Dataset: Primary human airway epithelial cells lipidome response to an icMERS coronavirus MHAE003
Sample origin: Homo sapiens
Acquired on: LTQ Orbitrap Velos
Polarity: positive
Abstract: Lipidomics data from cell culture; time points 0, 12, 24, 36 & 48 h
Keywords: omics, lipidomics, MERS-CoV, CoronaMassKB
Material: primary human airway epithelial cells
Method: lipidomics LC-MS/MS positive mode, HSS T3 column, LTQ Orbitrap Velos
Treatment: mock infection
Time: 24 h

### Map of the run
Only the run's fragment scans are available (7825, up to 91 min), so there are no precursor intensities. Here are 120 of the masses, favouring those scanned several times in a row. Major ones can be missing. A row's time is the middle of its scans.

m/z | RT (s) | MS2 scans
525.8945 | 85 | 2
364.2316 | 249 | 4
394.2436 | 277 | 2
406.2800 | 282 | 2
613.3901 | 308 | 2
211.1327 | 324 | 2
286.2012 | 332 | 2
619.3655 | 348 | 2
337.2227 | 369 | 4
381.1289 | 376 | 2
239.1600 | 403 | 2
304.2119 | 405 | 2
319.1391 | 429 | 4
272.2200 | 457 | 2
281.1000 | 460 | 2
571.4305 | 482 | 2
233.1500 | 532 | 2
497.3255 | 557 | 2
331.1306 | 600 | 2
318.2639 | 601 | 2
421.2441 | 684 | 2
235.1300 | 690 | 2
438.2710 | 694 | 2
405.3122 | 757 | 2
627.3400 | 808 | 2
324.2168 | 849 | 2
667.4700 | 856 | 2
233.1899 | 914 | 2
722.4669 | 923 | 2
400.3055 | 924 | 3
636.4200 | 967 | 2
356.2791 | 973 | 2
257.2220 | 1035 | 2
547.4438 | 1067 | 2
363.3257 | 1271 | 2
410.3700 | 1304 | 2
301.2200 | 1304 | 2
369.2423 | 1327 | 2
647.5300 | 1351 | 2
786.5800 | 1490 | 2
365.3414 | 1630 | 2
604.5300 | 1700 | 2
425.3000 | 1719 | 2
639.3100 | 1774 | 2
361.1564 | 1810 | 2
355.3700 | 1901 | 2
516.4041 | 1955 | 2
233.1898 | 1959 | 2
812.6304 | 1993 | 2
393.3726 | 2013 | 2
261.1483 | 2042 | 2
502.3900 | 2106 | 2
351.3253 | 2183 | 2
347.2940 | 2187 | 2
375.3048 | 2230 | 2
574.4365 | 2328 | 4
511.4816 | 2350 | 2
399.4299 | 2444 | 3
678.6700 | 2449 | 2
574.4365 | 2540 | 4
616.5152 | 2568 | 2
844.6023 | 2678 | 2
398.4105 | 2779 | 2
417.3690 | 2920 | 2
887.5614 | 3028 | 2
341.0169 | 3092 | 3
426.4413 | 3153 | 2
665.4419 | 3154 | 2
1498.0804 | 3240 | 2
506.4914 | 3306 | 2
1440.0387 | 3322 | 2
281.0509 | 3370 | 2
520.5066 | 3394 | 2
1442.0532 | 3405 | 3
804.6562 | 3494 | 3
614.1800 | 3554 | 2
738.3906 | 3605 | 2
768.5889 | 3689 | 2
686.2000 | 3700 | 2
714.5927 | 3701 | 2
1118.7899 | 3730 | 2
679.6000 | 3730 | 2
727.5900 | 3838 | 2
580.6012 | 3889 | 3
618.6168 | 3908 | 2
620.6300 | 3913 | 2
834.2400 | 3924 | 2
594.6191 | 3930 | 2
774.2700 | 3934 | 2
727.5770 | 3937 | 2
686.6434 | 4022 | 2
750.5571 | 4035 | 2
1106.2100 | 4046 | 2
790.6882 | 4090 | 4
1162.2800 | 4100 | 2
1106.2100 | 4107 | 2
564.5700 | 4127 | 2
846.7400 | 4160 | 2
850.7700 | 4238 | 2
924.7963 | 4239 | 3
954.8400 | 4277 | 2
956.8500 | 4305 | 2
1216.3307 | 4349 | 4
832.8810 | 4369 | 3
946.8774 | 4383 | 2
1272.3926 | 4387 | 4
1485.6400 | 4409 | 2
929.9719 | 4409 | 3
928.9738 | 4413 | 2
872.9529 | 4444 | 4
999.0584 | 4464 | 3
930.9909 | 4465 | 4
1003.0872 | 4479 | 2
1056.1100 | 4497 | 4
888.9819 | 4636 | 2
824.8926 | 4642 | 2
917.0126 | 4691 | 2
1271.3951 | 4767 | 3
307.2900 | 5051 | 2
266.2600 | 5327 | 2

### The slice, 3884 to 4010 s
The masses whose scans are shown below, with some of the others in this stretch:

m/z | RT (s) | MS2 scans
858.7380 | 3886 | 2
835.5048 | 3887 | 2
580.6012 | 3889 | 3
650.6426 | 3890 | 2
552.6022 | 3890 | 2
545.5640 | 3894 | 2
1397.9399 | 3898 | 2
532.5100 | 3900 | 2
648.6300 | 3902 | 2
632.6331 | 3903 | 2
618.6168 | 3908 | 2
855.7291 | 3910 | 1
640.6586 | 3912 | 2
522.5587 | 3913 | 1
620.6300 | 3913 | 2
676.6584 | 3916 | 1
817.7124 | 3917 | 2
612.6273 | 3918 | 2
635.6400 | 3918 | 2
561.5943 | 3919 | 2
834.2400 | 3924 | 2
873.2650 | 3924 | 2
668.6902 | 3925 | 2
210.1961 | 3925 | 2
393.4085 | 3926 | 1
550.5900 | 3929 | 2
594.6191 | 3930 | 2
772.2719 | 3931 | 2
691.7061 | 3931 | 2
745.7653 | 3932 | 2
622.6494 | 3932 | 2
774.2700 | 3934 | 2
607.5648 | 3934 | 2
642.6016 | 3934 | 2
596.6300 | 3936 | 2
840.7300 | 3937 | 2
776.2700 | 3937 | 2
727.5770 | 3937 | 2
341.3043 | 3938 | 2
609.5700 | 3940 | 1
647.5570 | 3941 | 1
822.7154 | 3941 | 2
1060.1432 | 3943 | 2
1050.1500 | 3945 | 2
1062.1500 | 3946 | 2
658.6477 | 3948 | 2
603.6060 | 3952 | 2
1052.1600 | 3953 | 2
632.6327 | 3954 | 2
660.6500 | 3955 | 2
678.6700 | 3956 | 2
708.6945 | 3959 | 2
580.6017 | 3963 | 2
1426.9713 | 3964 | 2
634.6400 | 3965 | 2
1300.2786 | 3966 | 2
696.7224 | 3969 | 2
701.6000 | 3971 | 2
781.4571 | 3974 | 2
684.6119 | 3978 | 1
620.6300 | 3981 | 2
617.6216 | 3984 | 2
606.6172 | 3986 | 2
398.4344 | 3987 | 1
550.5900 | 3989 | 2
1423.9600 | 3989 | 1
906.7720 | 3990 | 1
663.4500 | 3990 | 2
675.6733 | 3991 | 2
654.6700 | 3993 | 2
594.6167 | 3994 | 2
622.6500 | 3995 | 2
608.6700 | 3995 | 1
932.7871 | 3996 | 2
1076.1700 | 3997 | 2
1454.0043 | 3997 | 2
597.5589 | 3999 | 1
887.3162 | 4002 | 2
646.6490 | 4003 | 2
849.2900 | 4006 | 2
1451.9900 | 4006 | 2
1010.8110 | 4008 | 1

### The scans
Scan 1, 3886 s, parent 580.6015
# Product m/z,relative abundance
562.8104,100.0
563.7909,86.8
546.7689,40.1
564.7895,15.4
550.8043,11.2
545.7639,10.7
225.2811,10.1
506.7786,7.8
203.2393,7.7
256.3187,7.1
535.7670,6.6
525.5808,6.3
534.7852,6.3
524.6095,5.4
Ion formula C38H78NO2+; adduct and structure open. This scan alone may not settle the call.

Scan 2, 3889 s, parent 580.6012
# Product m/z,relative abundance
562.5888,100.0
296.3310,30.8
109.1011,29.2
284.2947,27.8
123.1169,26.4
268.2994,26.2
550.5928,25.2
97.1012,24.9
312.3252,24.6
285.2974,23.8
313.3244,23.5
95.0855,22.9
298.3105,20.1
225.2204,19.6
C38H78NO2+; most likely C38H77NO2 as [M+H]+. No structure assigned.
Fragment ions:
  562.5888 = C38H76NO+ (H2O lost)
  550.5928 = C37H76NO+ (CH2O lost)
  312.3252 = C20H42NO+
  298.3105 = C19H40NO+
  296.3310 = C20H42N+
  284.2947 = C18H38NO+
  268.2994 = C18H38N+
  225.2204 = C15H29O+
  123.1169 = C9H15+
  109.1011 = C8H13+
  97.1012 = C7H13+
  95.0855 = C7H11+
Ranked candidates for C38H77NO2 [M+H]+:
  CCCCCCCCCCCCCC=CC(O)C(CO)NCCCCCCCCCCCCCCCCCCCC (in silico), p=9%
  CCCCCCCCCCCCCCCCCCNC(CO)C(=O)CCCCCCCCCCCCCCCCC (in silico), p=4%
  not listed, p=87%

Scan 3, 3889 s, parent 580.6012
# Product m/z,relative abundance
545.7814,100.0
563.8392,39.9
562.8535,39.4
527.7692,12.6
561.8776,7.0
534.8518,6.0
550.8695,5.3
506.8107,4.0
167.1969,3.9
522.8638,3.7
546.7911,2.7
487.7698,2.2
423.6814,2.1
Tentative composition C38H78NO2+. This scan alone may not settle the call. Some main peaks are unassigned, so the spectrum may be mixed.

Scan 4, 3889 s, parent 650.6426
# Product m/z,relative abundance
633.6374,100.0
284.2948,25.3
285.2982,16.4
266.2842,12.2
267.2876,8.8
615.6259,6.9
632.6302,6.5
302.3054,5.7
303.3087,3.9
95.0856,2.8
A weak lead: Cer 42:1;O2, C42H83NO3, [M+H]+.
Fragment ions:
  632.6302 = C42H82NO2+ (H2O lost)
  302.3054 = C18H40NO2+
  284.2948 = C18H38NO+
  266.2842 = C18H36N+

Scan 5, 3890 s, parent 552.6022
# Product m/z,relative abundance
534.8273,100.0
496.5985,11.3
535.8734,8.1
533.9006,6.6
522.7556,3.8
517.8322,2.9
Reads as inorganic or metal-containing ion. This scan alone may not settle the call.

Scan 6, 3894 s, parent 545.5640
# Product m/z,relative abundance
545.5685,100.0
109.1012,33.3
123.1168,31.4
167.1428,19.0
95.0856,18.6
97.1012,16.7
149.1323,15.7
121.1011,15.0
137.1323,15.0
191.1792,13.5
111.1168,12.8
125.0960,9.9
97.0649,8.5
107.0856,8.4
Tentative composition C38H73O+. This ion alone may not settle the call.
Fragment ions:
  545.5685 = C38H73O+ (precursor)
  191.1792 = C14H23+
  167.1428 = C11H19O+
  149.1323 = C11H17+
  137.1323 = C10H17+
  125.0960 = C8H13O+
  123.1168 = C9H15+
  121.1011 = C9H13+
  111.1168 = C8H15+
  109.1012 = C8H13+
  107.0856 = C8H11+
  97.1012 = C7H13+
  97.0649 = C6H9O+
  95.0856 = C7H11+

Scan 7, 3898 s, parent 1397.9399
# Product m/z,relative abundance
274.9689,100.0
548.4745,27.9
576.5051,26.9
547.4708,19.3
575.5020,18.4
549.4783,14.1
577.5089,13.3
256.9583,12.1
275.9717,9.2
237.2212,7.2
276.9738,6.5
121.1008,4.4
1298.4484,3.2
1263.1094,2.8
Tentative composition C75H138NaO17P2+. The selected precursor is its M+2 isotope peak.

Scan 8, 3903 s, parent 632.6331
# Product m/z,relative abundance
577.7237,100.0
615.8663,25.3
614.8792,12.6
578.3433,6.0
Ion formula C42H82NO2+; adduct and structure open. This scan alone may not settle the call.

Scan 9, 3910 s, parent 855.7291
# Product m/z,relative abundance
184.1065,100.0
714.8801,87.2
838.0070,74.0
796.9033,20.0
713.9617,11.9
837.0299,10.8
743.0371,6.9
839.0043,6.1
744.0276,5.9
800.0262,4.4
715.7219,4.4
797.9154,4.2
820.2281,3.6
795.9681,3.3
Tentative composition C50H100N2O6P+. Some main peaks are unassigned, so the spectrum may be mixed.

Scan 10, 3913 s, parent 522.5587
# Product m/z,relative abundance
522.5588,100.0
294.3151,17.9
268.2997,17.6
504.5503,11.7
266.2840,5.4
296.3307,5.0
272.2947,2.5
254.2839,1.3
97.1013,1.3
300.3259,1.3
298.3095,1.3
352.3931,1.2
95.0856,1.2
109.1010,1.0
C35H72NO+; most likely C35H71NO as [M+H]+. No structure assigned.
Fragment ions:
  522.5588 = C35H72NO+ (precursor)
  504.5503 = C35H70N+ (H2O lost)
  352.3931 = C24H50N+ (C11H22O lost)
  300.3259 = C19H42NO+
  298.3095 = C19H40NO+
  296.3307 = C20H42N+
  294.3151 = C20H40N+
  272.2947 = C17H38NO+
  268.2997 = C18H38N+
  266.2840 = C18H36N+
  254.2839 = C17H36N+
  109.1010 = C8H13+
  97.1013 = C7H13+
  95.0856 = C7H11+

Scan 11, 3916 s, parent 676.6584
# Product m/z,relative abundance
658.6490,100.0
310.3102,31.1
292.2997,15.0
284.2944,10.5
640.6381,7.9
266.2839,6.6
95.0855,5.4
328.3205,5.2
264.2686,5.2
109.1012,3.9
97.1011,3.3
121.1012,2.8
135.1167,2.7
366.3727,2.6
C44H86NO3+; most likely C44H85NO3 as [M+H]+. No structure assigned. Class: Sphingolipids.
Fragment ions:
  658.6490 = C44H84NO2+ (H2O lost)
  640.6381 = C44H82NO+ (2 H2O lost)
  328.3205 = C20H42NO2+
  310.3102 = C20H40NO+
  292.2997 = C20H38N+
  284.2944 = C18H38NO+
  266.2839 = C18H36N+
  264.2686 = C18H34N+
  95.0855 = C7H11+

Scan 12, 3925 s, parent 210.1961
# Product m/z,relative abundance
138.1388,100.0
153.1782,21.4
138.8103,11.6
Ion formula C12H24N3+; adduct and structure open. This scan alone may not settle the call. Some main peaks are unassigned, so the spectrum may be mixed.

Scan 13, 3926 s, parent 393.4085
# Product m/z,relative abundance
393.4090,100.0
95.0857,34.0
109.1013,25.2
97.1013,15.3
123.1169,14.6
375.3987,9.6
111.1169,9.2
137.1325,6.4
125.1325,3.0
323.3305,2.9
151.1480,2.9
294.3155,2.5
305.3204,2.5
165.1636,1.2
C27H53O+; most likely C27H52O as [M+H]+. No structure assigned.
Fragment ions:
  393.4090 = C27H53O+ (precursor)
  375.3987 = C27H51+ (H2O lost)
  323.3305 = C22H43O+ (C5H10 lost)
  305.3204 = C22H41+ (C5H12O lost)
  151.1480 = C11H19+
  137.1325 = C10H17+
  125.1325 = C9H17+
  123.1169 = C9H15+
  111.1169 = C8H15+
  109.1013 = C8H13+
  97.1013 = C7H13+
  95.0857 = C7H11+
Ranked candidates for C27H52O [M+H]+:
  heptacos-18-en-2-one, CCCCCCCCC=CCCCCCCCCCCCCCCCC(C)=O, p=9%
  CCCCCCCCC=CCCCCCCCCCCCC(=O)CCCCC (in silico), p=4%
  heptacos-18-en-10-one, CCCCCCCCC=CCCCCCCCC(=O)CCCCCCCCC, p=3%
  CCCCCCCCC=CCCCCCCCCCCCCCC(=O)CCC (in silico), p=3%
  not listed, p=81%

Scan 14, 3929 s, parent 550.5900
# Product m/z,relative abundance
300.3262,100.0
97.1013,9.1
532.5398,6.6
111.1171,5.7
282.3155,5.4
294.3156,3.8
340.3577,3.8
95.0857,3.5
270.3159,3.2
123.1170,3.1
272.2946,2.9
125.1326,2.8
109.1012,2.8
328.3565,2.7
Ion formula C37H76NO+; adduct and structure open.
Fragment ions:
  300.3262 = C19H42NO+
  282.3155 = C19H40N+
  111.1171 = C8H15+
  97.1013 = C7H13+

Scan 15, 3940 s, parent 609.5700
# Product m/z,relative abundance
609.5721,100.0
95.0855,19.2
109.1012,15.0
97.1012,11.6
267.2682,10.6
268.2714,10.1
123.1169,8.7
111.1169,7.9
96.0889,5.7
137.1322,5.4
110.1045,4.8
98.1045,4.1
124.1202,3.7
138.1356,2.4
Tentative composition C39H75O4+. The selected precursor is its M+2 isotope peak.

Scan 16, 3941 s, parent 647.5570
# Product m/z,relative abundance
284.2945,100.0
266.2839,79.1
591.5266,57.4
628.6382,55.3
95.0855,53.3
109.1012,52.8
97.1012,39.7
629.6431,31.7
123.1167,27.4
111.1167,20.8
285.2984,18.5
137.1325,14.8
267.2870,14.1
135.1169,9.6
C39H76NaO5+; most likely C39H76O5 as [M+Na]+. No structure assigned.

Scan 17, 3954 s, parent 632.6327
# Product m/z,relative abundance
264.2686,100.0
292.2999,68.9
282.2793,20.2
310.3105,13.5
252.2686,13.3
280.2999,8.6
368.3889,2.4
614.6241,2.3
Cer 42:1;O2, C42H83NO3, [M+H-H2O]+; ceramide by its class-specific fragments.
Fragment ions:
  310.3105 = C20H40NO+
  292.2999 = C20H38N+
  282.2793 = C18H36NO+
  280.2999 = C19H38N+
  264.2686 = C18H34N+
  252.2686 = C17H34N+

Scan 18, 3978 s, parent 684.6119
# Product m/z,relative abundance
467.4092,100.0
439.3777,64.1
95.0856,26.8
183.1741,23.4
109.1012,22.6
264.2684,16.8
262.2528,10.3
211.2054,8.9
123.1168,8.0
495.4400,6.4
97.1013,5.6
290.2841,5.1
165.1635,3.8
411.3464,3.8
[M+NH4]+ of TG 38:0, C41H78O6 (rule-based lipid annotation).
Fragment ions:
  495.4400 = C31H59O4+ (C10H23NO2 lost)
  467.4092 = C29H55O4+
  439.3777 = C27H51O4+
  290.2841 = C20H36N+
  264.2684 = C18H34N+
  262.2528 = C18H32N+
  211.2054 = C14H27O+
  183.1741 = C12H23O+
  123.1168 = C9H15+
  109.1012 = C8H13+
  97.1013 = C7H13+
  95.0856 = C7H11+

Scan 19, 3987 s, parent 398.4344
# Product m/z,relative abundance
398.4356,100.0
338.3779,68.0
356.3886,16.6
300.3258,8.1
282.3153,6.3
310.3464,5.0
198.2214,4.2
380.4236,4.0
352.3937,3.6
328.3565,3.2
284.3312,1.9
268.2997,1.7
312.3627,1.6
C26H56NO+; most likely C26H55NO as [M+H]+. No structure assigned.
Fragment ions:
  398.4356 = C26H56NO+ (precursor)
  380.4236 = C26H54N+ (H2O lost)
  356.3886 = C23H50NO+ (C3H6 lost)
  352.3937 = C24H50N+ (C2H6O lost)
  338.3779 = C23H48N+ (C3H8O lost)
  328.3565 = C21H46NO+ (C5H10 lost)
  310.3464 = C21H44N+ (C5H12O lost)
  300.3258 = C19H42NO+ (C7H14 lost)
  282.3153 = C19H40N+ (C7H16O lost)
  198.2214 = C13H28N+
Ranked candidates for C26H55NO [M+H]+:
  N,N-dibutyloctadecan-1-amine oxide, CCCCCCCCCCCCCCCCCC[N+]([O-])(CCCC)CCCC, p=6%
  N,N-di(propan-2-yl)icosan-1-amine oxide, CCCCCCCCCCCCCCCCCCCC[N+]([O-])(C(C)C)C(C)C, p=4%
  not listed, p=90%

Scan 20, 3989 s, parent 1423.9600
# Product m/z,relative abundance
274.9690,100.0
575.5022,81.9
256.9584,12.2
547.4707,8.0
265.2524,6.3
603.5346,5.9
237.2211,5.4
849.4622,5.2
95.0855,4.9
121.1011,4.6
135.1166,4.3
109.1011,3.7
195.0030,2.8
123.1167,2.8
A weak lead: CL 68:4, C77H142O17P2, [M+Na]+.
Fragment ions:
  274.9690 = C3H10NaO9P2+
  265.2524 = C18H33O+
  256.9584 = C3H8NaO8P2+
  237.2211 = C16H29O+
  135.1166 = C10H15+
  121.1011 = C9H13+
  95.0855 = C7H11+

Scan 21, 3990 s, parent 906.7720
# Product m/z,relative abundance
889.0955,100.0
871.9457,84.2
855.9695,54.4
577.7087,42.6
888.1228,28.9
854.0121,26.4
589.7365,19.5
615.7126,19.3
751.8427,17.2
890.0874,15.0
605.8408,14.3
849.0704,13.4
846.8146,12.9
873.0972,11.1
Reads as siloxane background ion. This scan alone may not settle the call.

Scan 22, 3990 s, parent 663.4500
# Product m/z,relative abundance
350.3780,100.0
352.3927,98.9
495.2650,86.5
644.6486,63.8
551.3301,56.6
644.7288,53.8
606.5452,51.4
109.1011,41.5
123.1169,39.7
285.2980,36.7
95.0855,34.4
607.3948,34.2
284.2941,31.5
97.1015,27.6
Tentative composition C42H64O4P+. This spectrum alone may not be enough to confirm it.

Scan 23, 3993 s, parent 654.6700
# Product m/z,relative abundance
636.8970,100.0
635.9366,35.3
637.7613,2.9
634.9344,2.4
Tentative composition C42H86NO3+. The selected precursor is its M+2 isotope peak.

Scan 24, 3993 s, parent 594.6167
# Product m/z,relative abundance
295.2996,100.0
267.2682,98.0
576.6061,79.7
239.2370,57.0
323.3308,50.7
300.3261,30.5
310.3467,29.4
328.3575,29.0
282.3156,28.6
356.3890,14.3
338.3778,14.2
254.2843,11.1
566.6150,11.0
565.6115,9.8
C39H80NO2+; most likely C39H79NO2 as [M+H]+. No structure assigned.
Fragment ions:
  576.6061 = C39H78NO+ (H2O lost)
  356.3890 = C23H50NO+
  338.3778 = C23H48N+
  328.3575 = C21H46NO+
  323.3308 = C22H43O+
  310.3467 = C21H44N+
  300.3261 = C19H42NO+
  295.2996 = C20H39O+
  282.3156 = C19H40N+
  267.2682 = C18H35O+
  254.2843 = C17H36N+
  239.2370 = C16H31O+

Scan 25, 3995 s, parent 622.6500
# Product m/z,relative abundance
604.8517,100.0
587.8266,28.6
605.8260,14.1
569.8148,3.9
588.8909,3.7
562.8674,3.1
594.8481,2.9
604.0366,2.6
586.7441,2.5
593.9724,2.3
Tentative composition C41H84NO2+. This scan alone may not settle the call.

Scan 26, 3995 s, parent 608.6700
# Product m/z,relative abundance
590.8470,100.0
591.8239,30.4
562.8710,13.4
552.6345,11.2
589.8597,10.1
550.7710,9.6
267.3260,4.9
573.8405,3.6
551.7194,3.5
Reads as inorganic or metal-containing ion.

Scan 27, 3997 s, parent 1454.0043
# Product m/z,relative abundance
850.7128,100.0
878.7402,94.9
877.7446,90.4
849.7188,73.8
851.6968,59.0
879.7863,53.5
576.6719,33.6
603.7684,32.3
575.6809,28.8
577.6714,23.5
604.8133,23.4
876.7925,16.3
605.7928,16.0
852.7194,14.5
Tentative composition C79H146NaO17P2+. The selected precursor is its M+2 isotope peak.

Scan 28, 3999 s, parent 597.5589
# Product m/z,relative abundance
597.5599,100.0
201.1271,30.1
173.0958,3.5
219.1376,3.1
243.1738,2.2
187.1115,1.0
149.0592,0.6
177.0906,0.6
Formula candidates: C41H73O2+, score 0.88. If right, neutral C41H72O2, [M+H]+. Assuming C41H73O2+: assigned product ions: 243.1738 C17H23O+, 219.1376 C14H19O2+, 201.1271 C14H17O+, 173.0958 C12H13O+. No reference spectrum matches.

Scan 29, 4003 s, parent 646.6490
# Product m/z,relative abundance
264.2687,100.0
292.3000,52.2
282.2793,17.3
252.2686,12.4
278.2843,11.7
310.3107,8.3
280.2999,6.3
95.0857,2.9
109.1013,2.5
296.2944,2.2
Lipid: Cer 43:1;O2 (C43H85NO3, [M+H-H2O]+). Only the total of carbons and double bonds is known.
Fragment ions:
  310.3107 = C20H40NO+
  292.3000 = C20H38N+
  282.2793 = C18H36NO+
  280.2999 = C19H38N+
  278.2843 = C19H36N+
  264.2687 = C18H34N+
  252.2686 = C17H34N+

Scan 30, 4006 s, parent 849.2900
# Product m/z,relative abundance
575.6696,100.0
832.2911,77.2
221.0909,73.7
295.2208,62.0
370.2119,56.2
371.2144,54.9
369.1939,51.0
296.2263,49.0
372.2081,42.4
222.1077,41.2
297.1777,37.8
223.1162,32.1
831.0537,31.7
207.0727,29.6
Reads as siloxane background ion. This scan alone may not settle the call.

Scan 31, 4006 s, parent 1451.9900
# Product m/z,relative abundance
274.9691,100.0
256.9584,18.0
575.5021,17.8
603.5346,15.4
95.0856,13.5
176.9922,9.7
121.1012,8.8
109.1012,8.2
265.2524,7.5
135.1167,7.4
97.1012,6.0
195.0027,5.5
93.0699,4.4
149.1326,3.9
C79H146NaO17P2+; most likely C79H146O17P2 as [M+Na]+. No structure assigned. Class: Glycerophospholipids.
Fragment ions:
  274.9691 = C3H10NaO9P2+
  265.2524 = C18H33O+
  256.9584 = C3H8NaO8P2+
  195.0027 = C3H9NaO6P+
  176.9922 = C3H7NaO5P+
  135.1167 = C10H15+
  121.1012 = C9H13+
  109.1012 = C8H13+
  97.1012 = C7H13+
  95.0856 = C7H11+
  93.0699 = C7H9+

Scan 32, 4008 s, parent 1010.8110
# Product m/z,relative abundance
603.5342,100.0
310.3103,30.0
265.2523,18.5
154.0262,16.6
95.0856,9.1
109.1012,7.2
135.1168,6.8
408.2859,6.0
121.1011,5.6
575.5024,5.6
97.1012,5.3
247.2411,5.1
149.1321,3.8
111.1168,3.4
C59H113NO9P+; most likely C59H112NO9P as [M+H]+. No structure assigned. Class: Glycerophospholipids.
Fragment ions:
  603.5342 = C39H71O4+
  575.5024 = C37H67O4+
  408.2859 = C20H43NO5P+
  310.3103 = C20H40NO+
  265.2523 = C18H33O+
  247.2411 = C18H31+
  154.0262 = C3H9NO4P+
  135.1168 = C10H15+
  121.1011 = C9H13+
  109.1012 = C8H13+
  97.1012 = C7H13+
  95.0856 = C7H11+
Ranked candidates for C59H112NO9P [M+H]+:
  CCCCCCCCC=CCCCCCCCC(=O)OCC(COP(=O)(O)OCCNC(=O)CCCCCCCCCCCCCCCCC)OC(=O)CCCCCCCC=CCCCCCCCC, p=44%
  not listed, p=56%

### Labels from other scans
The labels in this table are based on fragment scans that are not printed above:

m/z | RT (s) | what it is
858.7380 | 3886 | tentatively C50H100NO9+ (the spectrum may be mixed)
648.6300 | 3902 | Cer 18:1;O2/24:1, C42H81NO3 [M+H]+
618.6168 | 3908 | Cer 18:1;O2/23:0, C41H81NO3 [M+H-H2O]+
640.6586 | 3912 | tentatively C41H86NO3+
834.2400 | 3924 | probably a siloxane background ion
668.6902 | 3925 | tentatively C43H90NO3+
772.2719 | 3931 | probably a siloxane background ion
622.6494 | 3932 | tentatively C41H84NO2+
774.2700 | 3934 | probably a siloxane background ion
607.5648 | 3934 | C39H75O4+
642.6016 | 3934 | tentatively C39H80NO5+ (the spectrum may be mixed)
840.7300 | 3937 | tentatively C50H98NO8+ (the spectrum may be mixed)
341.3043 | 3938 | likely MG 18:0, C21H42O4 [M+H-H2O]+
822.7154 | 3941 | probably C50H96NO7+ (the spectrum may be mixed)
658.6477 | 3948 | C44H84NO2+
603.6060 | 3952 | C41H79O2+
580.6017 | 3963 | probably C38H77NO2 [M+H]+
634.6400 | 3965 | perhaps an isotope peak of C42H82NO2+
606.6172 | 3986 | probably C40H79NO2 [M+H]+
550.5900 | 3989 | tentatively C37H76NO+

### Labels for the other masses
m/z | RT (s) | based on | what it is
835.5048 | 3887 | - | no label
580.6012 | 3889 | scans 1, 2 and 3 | probably C38H77NO2 [M+H]+
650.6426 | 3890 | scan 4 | tentatively Cer 42:1;O2, C42H83NO3 [M+H]+
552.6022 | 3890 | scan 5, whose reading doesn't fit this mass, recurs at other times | no label (perhaps background, or a peak's tail)
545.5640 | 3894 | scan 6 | tentatively C38H73O+
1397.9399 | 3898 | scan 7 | perhaps an isotope peak of C75H138NaO17P2+
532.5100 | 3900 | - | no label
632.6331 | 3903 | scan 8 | probably C42H82NO2+
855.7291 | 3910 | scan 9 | tentatively C50H100N2O6P+ (the spectrum may be mixed)
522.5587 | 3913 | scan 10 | probably C35H71NO [M+H]+
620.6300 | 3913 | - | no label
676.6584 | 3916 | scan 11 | probably C44H85NO3 [M+H]+
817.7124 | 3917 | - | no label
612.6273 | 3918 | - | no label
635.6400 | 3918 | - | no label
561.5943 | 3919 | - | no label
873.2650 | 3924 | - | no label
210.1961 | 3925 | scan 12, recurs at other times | probably C12H24N3+ (the spectrum may be mixed) (perhaps background, or a peak's tail)
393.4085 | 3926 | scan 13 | probably C27H52O [M+H]+
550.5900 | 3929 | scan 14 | C37H76NO+
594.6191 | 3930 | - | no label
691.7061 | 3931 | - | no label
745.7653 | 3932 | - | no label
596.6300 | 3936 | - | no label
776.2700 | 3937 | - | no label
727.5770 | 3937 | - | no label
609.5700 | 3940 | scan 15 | perhaps an isotope peak of C39H75O4+
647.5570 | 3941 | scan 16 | probably C39H76O5 [M+Na]+
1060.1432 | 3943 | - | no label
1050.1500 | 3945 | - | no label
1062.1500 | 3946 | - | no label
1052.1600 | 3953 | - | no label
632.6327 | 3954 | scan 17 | Cer 42:1;O2, C42H83NO3 [M+H-H2O]+
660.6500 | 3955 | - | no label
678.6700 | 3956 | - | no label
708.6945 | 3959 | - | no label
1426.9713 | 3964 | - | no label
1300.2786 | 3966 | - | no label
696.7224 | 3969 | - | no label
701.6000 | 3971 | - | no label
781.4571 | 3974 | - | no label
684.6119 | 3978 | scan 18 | TG 38:0, C41H78O6 [M+NH4]+
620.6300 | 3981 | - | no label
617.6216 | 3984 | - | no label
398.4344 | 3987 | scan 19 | probably C26H55NO [M+H]+
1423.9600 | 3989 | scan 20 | tentatively CL 68:4, C77H142O17P2 [M+Na]+
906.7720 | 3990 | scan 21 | probably a siloxane background ion
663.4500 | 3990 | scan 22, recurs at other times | tentatively C42H64O4P+ (perhaps background, or a peak's tail)
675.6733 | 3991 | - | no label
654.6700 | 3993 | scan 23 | perhaps an isotope peak of C42H86NO3+
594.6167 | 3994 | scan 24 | probably C39H79NO2 [M+H]+
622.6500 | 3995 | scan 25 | tentatively C41H84NO2+
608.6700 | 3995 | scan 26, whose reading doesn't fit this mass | no label
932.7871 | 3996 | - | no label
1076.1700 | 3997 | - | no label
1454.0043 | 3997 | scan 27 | perhaps an isotope peak of C79H146NaO17P2+
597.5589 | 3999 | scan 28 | no label
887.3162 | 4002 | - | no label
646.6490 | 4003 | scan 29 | Cer 43:1;O2, C43H85NO3 [M+H-H2O]+
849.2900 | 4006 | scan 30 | probably a siloxane background ion
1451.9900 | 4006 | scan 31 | probably C79H146O17P2 [M+Na]+
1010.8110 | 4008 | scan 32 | probably C59H112NO9P [M+H]+